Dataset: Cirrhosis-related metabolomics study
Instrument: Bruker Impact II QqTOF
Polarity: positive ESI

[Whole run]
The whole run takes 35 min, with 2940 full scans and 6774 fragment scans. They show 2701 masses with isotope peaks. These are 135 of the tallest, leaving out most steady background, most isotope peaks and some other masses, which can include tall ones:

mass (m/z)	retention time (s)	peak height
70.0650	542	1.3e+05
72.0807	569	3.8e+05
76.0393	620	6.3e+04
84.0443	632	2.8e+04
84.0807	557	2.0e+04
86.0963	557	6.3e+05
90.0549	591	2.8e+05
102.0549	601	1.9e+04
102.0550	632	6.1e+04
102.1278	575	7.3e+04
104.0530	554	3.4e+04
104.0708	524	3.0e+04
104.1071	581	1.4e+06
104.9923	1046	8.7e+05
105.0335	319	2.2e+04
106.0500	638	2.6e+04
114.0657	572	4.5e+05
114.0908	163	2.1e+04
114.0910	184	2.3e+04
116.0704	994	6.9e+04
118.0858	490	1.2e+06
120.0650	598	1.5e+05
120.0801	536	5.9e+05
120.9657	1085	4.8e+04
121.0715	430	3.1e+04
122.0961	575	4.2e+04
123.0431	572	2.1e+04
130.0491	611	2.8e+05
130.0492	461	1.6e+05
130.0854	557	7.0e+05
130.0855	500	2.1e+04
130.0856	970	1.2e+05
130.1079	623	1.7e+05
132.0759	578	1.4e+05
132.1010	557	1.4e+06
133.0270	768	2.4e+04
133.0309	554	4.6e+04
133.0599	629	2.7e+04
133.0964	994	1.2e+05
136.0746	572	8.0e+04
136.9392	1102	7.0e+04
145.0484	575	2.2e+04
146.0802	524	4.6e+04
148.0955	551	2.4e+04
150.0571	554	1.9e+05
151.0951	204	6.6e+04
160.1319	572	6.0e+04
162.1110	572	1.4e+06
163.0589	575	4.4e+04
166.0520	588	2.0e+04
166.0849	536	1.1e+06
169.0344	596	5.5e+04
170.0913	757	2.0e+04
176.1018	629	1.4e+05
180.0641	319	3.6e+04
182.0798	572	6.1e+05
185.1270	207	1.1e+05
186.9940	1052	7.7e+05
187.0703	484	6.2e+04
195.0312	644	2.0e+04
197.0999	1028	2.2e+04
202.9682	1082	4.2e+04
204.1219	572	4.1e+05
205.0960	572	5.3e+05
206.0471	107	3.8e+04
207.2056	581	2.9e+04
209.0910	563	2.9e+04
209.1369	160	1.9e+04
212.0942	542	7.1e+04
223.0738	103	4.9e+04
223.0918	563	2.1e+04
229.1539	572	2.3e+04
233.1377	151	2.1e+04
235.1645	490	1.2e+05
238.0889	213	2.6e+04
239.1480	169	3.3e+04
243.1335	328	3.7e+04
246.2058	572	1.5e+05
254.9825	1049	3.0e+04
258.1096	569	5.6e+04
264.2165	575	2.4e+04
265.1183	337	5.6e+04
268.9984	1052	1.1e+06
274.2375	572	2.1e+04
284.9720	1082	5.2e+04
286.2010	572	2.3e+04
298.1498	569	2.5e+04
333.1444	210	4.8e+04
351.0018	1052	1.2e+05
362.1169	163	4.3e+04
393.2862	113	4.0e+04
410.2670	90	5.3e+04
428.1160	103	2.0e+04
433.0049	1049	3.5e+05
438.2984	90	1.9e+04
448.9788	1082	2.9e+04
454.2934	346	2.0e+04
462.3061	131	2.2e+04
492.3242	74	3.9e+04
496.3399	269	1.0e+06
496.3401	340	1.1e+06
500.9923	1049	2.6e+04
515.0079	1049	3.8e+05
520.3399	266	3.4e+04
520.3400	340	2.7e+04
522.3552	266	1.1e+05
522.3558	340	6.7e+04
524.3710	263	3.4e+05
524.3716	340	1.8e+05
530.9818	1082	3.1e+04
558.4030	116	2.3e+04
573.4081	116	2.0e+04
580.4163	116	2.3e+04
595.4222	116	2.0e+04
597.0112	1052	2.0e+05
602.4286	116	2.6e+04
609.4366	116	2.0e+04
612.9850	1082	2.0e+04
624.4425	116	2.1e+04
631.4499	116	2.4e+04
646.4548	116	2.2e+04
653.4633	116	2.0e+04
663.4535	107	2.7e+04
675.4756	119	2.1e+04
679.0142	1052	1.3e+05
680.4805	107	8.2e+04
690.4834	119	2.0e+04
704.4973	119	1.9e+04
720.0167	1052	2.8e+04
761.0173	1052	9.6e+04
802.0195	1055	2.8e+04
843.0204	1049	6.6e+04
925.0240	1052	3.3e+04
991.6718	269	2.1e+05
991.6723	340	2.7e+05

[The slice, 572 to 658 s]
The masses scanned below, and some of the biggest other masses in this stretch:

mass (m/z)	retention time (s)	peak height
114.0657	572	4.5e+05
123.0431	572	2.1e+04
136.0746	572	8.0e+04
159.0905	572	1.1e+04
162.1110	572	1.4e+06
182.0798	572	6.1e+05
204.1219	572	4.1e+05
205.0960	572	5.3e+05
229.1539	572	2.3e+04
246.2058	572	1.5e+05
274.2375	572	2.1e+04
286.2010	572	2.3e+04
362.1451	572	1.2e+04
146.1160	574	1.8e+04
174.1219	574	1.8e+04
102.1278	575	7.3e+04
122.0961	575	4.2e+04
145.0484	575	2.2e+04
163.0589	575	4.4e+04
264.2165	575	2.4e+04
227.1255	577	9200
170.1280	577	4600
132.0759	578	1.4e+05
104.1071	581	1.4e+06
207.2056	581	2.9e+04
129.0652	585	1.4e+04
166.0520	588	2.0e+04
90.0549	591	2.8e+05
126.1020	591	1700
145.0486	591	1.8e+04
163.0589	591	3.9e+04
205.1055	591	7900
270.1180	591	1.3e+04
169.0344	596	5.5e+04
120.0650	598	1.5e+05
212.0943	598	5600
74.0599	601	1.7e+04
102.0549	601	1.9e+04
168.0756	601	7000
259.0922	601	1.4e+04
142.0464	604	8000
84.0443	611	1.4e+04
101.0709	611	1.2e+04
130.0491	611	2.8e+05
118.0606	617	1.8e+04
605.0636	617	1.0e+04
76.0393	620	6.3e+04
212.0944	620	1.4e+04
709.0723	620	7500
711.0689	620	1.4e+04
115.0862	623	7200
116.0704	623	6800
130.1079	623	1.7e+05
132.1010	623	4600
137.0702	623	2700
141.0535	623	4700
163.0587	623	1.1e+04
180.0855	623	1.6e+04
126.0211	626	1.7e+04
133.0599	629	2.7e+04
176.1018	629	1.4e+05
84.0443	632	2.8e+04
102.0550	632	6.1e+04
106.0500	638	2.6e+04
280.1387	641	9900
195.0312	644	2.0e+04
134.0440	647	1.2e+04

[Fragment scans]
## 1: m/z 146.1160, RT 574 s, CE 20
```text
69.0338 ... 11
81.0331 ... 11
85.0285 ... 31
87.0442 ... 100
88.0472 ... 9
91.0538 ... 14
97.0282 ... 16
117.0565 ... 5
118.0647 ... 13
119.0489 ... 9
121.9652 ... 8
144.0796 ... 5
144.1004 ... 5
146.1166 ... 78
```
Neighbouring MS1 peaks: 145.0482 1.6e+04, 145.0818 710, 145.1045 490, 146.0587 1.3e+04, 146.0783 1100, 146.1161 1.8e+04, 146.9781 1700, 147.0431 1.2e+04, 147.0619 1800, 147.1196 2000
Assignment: Tentatively Acetylcholine, CC(=O)OCC[N+](C)(C)C (C7H16NO2, [M]+).
Fragment ions: m/z 69.0338 C4H5O+; m/z 87.0442 C4H7O2+ loss of C3H9N; m/z 146.1166 C7H16NO2+ precursor
Chance of each structure for C7H16NO2 [M]+: Acetylcholine, CC(=O)OCC[N+](C)(C)C, p=0.68; Deoxycarnitine, C[N+](C)(C)CCCC(=O)O, p=0.08; 2-formyloxypropyl(trimethyl)azanium, CC(C[N+](C)(C)C)OC=O, p=0.05; 3-formyloxypropyl(trimethyl)azanium, C[N+](C)(C)CCCOC=O, p=0.03; something else, p=0.16

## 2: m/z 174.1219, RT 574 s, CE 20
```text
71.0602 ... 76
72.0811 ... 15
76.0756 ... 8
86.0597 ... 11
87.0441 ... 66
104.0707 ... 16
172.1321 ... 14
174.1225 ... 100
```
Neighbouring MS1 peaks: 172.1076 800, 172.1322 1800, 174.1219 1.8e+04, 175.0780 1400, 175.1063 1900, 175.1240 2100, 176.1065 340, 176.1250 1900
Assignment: Best ion formula, uncertain: C7H16N3O2+. A better scan would help confirm this.
Fragment ions: m/z 71.0602 C3H7N2+; m/z 72.0811 C4H10N+; m/z 76.0756 C3H10NO+ loss of C4H6N2O; m/z 86.0597 C4H8NO+ loss of C3H8N2O; m/z 87.0441 C4H7O2+ loss of C3H9N3; m/z 104.0707 C4H10NO2+ loss of C3H6N2; m/z 174.1225 C7H16N3O2+ precursor
Chance of each structure for C7H15N3O2 [M+H]+: 4-[[amino(dimethylamino)methylidene]amino]butanoic acid, CN(C)C(N)=NCCCC(=O)O, p=0.10; something else, p=0.90

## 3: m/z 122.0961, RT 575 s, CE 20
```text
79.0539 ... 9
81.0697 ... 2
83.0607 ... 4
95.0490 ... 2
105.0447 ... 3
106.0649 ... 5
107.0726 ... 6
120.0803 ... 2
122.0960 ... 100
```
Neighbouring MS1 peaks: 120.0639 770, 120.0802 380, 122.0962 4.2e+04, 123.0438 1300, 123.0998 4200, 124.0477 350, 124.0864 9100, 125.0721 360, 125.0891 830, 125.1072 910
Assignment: Likely formula C8H11N ([M+H]+, ion C8H12N+).
Fragment ions: m/z 79.0539 C6H7+ loss of C2H5N; m/z 81.0697 C6H9+ loss of C2H3N; m/z 106.0649 C7H8N+ loss of CH4; m/z 122.0960 C8H12N+ precursor

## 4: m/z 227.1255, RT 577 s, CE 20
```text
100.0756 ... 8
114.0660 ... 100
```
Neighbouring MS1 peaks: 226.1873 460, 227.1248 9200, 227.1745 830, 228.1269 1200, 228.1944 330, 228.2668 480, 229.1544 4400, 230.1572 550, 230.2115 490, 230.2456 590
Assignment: Ion formula C8H15N6O2+; adduct and structure open. A better scan would help confirm this.
Fragment ions: m/z 100.0756 C5H10NO+; m/z 114.0660 C4H8N3O+

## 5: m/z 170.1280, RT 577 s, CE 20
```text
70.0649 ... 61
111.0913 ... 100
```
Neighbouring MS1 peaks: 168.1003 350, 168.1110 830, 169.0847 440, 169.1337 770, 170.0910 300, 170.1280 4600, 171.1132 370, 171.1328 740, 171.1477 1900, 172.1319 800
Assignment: Likely formula C8H15N3O ([M+H]+, ion C8H16N3O+). A better scan would help confirm this.
Fragment ions: m/z 70.0649 C4H8N+; m/z 111.0913 C6H11N2+ loss of C2H5NO

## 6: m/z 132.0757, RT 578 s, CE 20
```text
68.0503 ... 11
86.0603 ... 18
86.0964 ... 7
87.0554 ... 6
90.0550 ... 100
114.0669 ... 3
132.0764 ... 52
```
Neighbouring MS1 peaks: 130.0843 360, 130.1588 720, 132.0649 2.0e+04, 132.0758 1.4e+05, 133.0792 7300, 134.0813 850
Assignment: [M+H]+ of C4H9N3O2, probably Creatine, CN(CC(=O)O)C(=N)N. Likely class: Carboxylic acids and derivatives.
Fragment ions: m/z 87.0554 C3H7N2O+ loss of CH3NO; m/z 90.0550 C3H8NO2+ loss of CH2N2; m/z 132.0764 C4H10N3O2+ precursor
Chance of each structure for C4H9N3O2 [M+H]+: Creatine, CN(CC(=O)O)C(=N)N, p=0.88; something else, p=0.12

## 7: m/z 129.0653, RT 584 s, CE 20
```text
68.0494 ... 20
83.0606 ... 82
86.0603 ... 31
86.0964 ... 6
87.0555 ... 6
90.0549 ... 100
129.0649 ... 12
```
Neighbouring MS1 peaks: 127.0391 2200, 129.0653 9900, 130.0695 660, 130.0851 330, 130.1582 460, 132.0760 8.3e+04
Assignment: Likely formula C5H8N2O2 ([M+H]+, ion C5H9N2O2+). Likely class: Carboxylic acids and derivatives.
Fragment ions: m/z 68.0494 C4H6N+ loss of CH3NO2; m/z 83.0606 C4H7N2+ loss of CH2O2; m/z 86.0603 C4H8NO+ loss of HNCO; m/z 87.0555 C3H7N2O+ loss of C2H2O; m/z 90.0549 C3H8NO2+ loss of C2HN; m/z 129.0649 C5H9N2O2+ precursor
Chance of each structure for C5H8N2O2 [M+H]+: 2-Amino-4-cyanobutanoic acid, N#CCCC(N)C(=O)O, p=0.07; 3-methyl-4,5-dihydro-1H-pyrazole-5-carboxylic acid, CC1=NNC(C(=O)O)C1, p=0.04; 1,4,5,6-tetrahydropyridazine-6-carboxylic acid, O=C(O)C1CCC=NN1, p=0.04; something else, p=0.85

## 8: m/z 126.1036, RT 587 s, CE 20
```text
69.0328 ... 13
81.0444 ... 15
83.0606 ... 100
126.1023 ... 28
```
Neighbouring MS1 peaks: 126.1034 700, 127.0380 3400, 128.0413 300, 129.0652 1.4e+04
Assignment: Likely formula C6H11N3 ([M+H]+, ion C6H12N3+).
Fragment ions: m/z 81.0444 C4H5N2+ loss of C2H7N; m/z 83.0606 C4H7N2+ loss of C2H5N; m/z 126.1023 C6H12N3+ precursor
Chance of each structure for C6H11N3 [M+H]+: N-alpha-methylhistamine, CNCCc1cnc[nH]1, p=0.07; N-methyl-1-(2-methylimidazol-1-yl)methanamine, CNCn1ccnc1C, p=0.03; alpha-Methylhistamine, CC(N)Cc1cnc[nH]1, p=0.03; something else, p=0.87

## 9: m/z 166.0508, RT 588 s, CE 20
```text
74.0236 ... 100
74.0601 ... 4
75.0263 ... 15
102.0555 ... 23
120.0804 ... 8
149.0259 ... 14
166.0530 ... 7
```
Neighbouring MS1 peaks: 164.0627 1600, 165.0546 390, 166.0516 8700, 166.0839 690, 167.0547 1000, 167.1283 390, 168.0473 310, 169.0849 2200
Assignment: [M+H]+ of C5H11NO3S, probably Methionine sulfoxide, C[S+]([O-])CCC(N)C(=O)O. Likely class: Carboxylic acids and derivatives.
Fragment ions: m/z 74.0236 C2H4NO2+ loss of C3H8OS; m/z 102.0555 C4H8NO2+ from *CCC(N)C(=O)O; m/z 149.0259 C5H9O3S+ loss of NH3; m/z 166.0530 C5H12NO3S+ precursor
Chance of each structure for C5H11NO3S [M+H]+: Methionine sulfoxide, C[S+]([O-])CCC(N)C(=O)O, p=0.85; something else, p=0.15

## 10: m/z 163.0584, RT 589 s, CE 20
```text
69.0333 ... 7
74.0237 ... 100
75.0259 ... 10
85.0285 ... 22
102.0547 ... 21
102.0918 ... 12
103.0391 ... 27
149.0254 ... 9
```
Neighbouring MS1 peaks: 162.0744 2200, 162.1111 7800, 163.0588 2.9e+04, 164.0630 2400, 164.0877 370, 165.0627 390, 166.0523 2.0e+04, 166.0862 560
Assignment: Ion formula C6H11O5+; adduct and structure open. This ion alone may not settle the call. Much of the strong signal is not assigned to this ion.

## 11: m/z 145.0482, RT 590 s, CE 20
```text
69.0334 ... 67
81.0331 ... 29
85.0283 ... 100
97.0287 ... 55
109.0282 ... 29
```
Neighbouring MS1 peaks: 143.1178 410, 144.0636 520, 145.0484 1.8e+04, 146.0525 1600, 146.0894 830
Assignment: Ion formula C6H9O4+; adduct and structure open. A better scan would help confirm this.
Fragment ions: m/z 69.0334 C4H5O+ loss of C2H4O3; m/z 81.0331 C5H5O+ loss of CH2O2 + H2O; m/z 85.0283 C4H5O2+ loss of C2H4O2; m/z 97.0287 C5H5O2+ loss of CH4O2; m/z 109.0282 C6H5O2+ loss of 2 H2O

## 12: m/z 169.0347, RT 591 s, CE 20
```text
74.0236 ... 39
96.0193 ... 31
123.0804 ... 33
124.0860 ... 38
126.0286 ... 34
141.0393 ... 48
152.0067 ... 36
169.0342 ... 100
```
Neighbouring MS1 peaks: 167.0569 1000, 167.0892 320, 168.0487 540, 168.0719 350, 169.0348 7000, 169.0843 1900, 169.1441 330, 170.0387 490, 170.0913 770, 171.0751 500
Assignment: Tentatively Uric acid, O=c1[nH]c(=O)c2[nH]c(O)nc2[nH]1 or a related isomer (C5H4N4O3, [M+H]+).
Fragment ions: m/z 74.0236 C2H4NO2+ loss of C3HN3O; m/z 96.0193 C3H2N3O+ loss of C2H3NO2; m/z 126.0286 C4H4N3O2+ loss of HNCO; m/z 141.0393 C4H5N4O2+ loss of CO; m/z 169.0342 C5H5N4O3+ precursor
Chance of each structure for C5H4N4O3 [M+H]+: Uric acid, O=c1[nH]c(=O)c2[nH]c(O)nc2[nH]1, p=0.43; 2,4-dihydro-1H-pyrazolo[4,3-d]pyrimidine-3,5,7-trione, O=c1[nH]c(=O)c2[nH][nH]c(=O)c2[nH]1, p=0.03; something else, p=0.54

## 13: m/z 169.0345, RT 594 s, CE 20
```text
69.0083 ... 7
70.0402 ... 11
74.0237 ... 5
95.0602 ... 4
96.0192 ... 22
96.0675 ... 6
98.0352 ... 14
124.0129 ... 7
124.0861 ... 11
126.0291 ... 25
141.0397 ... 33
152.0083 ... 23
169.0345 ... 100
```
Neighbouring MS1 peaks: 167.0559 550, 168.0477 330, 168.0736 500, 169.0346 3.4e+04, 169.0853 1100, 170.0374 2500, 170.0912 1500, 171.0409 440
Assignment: [M+H]+ of C5H4N4O3, probably Uric acid, O=c1[nH]c(=O)c2[nH]c(O)nc2[nH]1. Likely class: Imidazopyrimidines.
Fragment ions: m/z 69.0083 C2HN2O+; m/z 74.0237 C2H4NO2+ loss of C3HN3O; m/z 96.0192 C3H2N3O+ loss of C2H3NO2; m/z 98.0352 C3H4N3O+ loss of C2HNO2; m/z 124.0129 C4H2N3O2+ loss of CH3NO; m/z 126.0291 C4H4N3O2+ loss of HNCO; m/z 141.0397 C4H5N4O2+ loss of CO; m/z 169.0345 C5H5N4O3+ precursor
Chance of each structure for C5H4N4O3 [M+H]+: Uric acid, O=c1[nH]c(=O)c2[nH]c(O)nc2[nH]1, p=0.85; 2,4-dihydro-1H-pyrazolo[4,3-d]pyrimidine-3,5,7-trione, O=c1[nH]c(=O)c2[nH][nH]c(=O)c2[nH]1, p=0.04; something else, p=0.11

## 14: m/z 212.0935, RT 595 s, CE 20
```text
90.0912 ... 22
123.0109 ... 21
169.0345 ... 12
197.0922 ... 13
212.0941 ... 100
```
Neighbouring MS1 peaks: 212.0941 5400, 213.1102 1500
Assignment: Ion formula C7H18NO4S+; adduct and structure open. Likely class: Organic sulfonic acids and derivatives. A better scan would help confirm this.
Fragment ions: m/z 90.0912 C4H12NO+; m/z 123.0109 C3H7O3S+ loss of C4H11NO; m/z 212.0941 C7H18NO4S+ precursor

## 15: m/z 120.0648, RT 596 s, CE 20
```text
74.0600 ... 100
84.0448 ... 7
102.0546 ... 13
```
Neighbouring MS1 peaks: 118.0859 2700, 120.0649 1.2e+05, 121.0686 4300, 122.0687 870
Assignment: Tentatively threonine, CC(O)C(N)C(=O)O (C4H9NO3, [M+H]+).
Fragment ions: m/z 74.0600 C3H8NO+ loss of CH2O2; m/z 84.0448 C4H6NO+ loss of 2 H2O; m/z 102.0546 C4H8NO2+ loss of H2O
Chance of each structure for C4H9NO3 [M+H]+: threonine, CC(O)C(N)C(=O)O, p=0.64; something else, p=0.36

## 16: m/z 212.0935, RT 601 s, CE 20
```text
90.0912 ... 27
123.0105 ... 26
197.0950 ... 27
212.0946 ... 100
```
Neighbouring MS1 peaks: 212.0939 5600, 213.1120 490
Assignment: Ion formula C7H18NO4S+; adduct and structure open. Likely class: Organic sulfonic acids and derivatives. A better scan would help confirm this.
Fragment ions: m/z 90.0912 C4H12NO+; m/z 123.0105 C3H7O3S+ loss of C4H11NO; m/z 212.0946 C7H18NO4S+ precursor

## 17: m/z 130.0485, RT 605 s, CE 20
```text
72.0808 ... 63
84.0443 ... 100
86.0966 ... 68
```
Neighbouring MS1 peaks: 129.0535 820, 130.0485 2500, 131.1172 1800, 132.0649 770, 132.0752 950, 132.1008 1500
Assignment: Ion formula C5H8NO3+; adduct and structure open. A better scan would help confirm this. Much of the strong signal is not assigned to this ion.

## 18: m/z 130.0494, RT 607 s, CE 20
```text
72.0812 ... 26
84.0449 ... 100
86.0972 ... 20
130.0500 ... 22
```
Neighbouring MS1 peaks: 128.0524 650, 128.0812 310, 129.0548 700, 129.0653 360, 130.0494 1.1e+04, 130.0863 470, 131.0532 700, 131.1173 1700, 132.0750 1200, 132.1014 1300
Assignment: Ion formula C5H8NO3+; adduct and structure open. A better scan would help confirm this.
Fragment ions: m/z 84.0449 C4H6NO+ loss of CH2O2; m/z 130.0500 C5H8NO3+ precursor
Chance of each structure for C5H7NO3 [M+H]+: Pyroglutamic acid, O=C1CCC(C(=O)O)N1, p=0.21; something else, p=0.79

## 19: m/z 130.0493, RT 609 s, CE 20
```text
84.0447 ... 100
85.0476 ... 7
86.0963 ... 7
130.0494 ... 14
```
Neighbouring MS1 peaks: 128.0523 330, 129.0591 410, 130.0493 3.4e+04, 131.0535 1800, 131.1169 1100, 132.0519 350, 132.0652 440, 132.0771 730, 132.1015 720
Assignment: Likely formula C5H7NO3 ([M+H]+, ion C5H8NO3+). Likely class: Carboxylic acids and derivatives.
Fragment ions: m/z 84.0447 C4H6NO+ loss of CH2O2; m/z 130.0494 C5H8NO3+ precursor
Chance of each structure for C5H7NO3 [M+H]+: Pyroglutamic acid, O=C1CCC(C(=O)O)N1, p=0.22; 4-hydroxy-2,3-dihydro-1H-pyrrole-2-carboxylic acid, O=C(O)C1CC(O)=CN1, p=0.07; 3,4-dihydro-2H-1,4-oxazine-3-carboxylic acid, O=C(O)C1COC=CN1, p=0.05; something else, p=0.66

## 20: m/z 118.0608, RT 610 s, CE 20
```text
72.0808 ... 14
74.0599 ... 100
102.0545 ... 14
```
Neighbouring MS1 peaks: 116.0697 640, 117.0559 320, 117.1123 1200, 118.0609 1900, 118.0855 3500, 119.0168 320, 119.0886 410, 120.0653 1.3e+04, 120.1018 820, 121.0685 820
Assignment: Best ion formula, uncertain: C3H8N3O2+. The spectrum may be mixed.

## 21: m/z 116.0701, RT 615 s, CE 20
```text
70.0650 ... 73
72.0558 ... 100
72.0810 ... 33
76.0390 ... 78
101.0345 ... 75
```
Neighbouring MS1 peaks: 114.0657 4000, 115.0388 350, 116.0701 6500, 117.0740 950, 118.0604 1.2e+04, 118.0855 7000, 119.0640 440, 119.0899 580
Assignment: Likely formula C5H9NO2 ([M+H]+, ion C5H10NO2+).
Fragment ions: m/z 70.0650 C4H8N+ loss of CH2O2; m/z 72.0810 C4H10N+ loss of CO2; m/z 76.0390 C2H6NO2+ loss of C3H4
Chance of each structure for C5H9NO2 [M+H]+: 2-(propan-2-ylideneamino)acetic acid, CC(C)=NCC(=O)O, p=0.17; something else, p=0.83

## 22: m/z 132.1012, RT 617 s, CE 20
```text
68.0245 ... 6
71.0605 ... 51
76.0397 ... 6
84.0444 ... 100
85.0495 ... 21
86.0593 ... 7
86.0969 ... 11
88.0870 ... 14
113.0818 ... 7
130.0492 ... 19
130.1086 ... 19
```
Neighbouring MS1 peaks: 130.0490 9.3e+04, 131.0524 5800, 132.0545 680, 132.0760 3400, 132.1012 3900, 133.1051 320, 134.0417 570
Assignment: Best ion formula, uncertain: C6H14NO2+. The spectrum may be mixed.
Fragment ions: m/z 76.0397 C2H6NO2+ loss of C4H8; m/z 84.0444 C4H6NO+; m/z 86.0593 C4H8NO+ loss of C2H6O; m/z 86.0969 C5H12N+ loss of CH2O2

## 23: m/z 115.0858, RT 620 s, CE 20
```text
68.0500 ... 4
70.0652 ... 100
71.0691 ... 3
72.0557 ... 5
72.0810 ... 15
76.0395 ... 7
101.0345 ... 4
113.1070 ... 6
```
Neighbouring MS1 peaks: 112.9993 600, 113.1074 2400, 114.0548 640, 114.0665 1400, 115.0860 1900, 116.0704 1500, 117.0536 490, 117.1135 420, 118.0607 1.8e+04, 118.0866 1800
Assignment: Likely formula C5H10N2O ([M+H]+, ion C5H11N2O+).
Fragment ions: m/z 70.0652 C4H8N+ loss of CH3NO; m/z 72.0810 C4H10N+ loss of HNCO
Chance of each structure: 3-aminopiperidin-2-one, NC1CCCNC1=O as [M+H]+, p=0.23; Ornithine, NCCCC(N)C(=O)O as [M+H-H2O]+, p=0.18; prolinamide, NC(=O)C1CCCN1 as [M+H]+, p=0.11; something else, p=0.48

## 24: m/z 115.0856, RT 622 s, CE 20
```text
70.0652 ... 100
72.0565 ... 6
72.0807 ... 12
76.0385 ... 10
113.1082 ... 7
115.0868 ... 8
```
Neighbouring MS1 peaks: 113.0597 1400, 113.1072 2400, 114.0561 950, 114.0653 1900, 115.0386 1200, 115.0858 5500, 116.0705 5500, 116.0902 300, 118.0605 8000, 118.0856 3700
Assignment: Likely formula C5H10N2O ([M+H]+, ion C5H11N2O+).
Fragment ions: m/z 70.0652 C4H8N+ loss of CH3NO; m/z 72.0807 C4H10N+ loss of HNCO; m/z 115.0868 C5H11N2O+ precursor
Chance of each structure: prolinamide, NC(=O)C1CCCN1 as [M+H]+, p=0.13; 3-aminopiperidin-2-one, NC1CCCNC1=O as [M+H]+, p=0.04; Ornithine, NCCCC(N)C(=O)O as [M+H-H2O]+, p=0.04; something else, p=0.79

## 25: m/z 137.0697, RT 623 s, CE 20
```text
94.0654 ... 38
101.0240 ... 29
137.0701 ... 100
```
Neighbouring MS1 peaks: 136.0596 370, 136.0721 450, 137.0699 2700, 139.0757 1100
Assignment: Ion formula C7H9N2O+; adduct and structure open. A better scan would help confirm this.
Fragment ions: m/z 94.0654 C6H8N+ loss of HNCO; m/z 137.0701 C7H9N2O+ precursor

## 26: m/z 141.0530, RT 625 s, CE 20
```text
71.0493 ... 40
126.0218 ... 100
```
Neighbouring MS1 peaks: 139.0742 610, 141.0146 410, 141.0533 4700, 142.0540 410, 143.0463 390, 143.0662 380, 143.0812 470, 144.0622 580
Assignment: Best ion formula, uncertain: C7H9O3+. This ion alone may not settle the call. Much of the strong signal is not assigned to this ion.

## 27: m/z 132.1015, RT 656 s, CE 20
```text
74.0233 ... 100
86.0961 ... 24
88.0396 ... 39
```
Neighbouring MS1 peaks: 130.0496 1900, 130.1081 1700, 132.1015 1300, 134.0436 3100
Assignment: Likely formula C6H13NO2 ([M+H]+, ion C6H14NO2+).
Fragment ions: m/z 74.0233 C2H4NO2+ loss of C4H10; m/z 86.0961 C5H12N+ loss of CH2O2; m/z 88.0396 C3H6NO2+ loss of C3H8

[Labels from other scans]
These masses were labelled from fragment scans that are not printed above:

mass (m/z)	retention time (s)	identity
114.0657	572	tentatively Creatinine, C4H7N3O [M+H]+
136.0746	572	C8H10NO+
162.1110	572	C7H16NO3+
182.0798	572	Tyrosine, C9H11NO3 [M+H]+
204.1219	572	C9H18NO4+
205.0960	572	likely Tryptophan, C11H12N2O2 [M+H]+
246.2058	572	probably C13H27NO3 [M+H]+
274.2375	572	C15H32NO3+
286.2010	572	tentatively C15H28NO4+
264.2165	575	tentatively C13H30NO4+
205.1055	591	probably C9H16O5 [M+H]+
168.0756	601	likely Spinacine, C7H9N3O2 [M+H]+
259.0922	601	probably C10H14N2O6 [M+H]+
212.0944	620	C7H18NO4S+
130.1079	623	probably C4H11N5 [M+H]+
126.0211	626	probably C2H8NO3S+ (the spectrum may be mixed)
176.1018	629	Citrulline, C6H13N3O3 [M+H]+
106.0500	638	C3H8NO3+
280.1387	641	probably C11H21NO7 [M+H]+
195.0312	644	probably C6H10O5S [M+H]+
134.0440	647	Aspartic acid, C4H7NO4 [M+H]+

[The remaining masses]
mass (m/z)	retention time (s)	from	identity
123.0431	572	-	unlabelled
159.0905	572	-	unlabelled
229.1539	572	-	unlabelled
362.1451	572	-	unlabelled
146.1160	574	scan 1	tentatively Acetylcholine, C7H16NO2 [M]+
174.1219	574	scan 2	tentatively C7H16N3O2+
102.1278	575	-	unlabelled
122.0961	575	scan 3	probably C8H11N [M+H]+
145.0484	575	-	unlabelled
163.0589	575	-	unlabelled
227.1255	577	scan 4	probably C8H15N6O2+
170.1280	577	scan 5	probably C8H15N3O [M+H]+
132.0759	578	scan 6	likely Creatine, C4H9N3O2 [M+H]+
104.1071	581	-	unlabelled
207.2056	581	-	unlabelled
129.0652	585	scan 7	probably C5H8N2O2 [M+H]+
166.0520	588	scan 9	likely Methionine sulfoxide, C5H11NO3S [M+H]+
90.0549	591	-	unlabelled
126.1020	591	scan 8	probably C6H11N3 [M+H]+
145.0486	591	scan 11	probably C6H9O4+
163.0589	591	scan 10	probably C6H11O5+ (the spectrum may be mixed)
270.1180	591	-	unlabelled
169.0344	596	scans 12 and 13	likely Uric acid, C5H4N4O3 [M+H]+
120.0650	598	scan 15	tentatively threonine, C4H9NO3 [M+H]+
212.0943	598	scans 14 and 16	probably C7H18NO4S+
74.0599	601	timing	probably an in-source fragment of the molecule that gives 120.0650 (tentatively threonine)
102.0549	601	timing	probably [M+H-H2O]+ of the molecule that gives 120.0650 (tentatively threonine)
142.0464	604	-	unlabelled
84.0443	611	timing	probably an in-source fragment of the molecule that gives 130.0491 (C5H7NO3)
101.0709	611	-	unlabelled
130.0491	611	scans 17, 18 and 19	probably C5H7NO3 [M+H]+
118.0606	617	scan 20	tentatively C3H8N3O2+ (the spectrum may be mixed)
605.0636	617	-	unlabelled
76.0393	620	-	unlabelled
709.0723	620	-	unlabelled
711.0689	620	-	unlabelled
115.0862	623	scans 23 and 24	probably C5H10N2O [M+H]+
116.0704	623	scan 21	probably C5H9NO2 [M+H]+
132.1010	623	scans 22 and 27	probably C6H13NO2 [M+H]+
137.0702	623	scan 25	probably C7H9N2O+
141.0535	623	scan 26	tentatively C7H9O3+ (the spectrum may be mixed)
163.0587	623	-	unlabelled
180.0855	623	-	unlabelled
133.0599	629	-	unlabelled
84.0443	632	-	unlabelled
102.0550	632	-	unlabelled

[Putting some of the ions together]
- At 598 s, 3 masses probably come from one molecule, tentatively threonine (C4H9NO3): 120.0650 [M+H]+, 102.0549 [M+H-H2O]+ and 74.0599 fragment.
- At 611 s, 2 masses probably come from one molecule, C5H7NO3: 130.0491 [M+H]+ and 84.0443 fragment.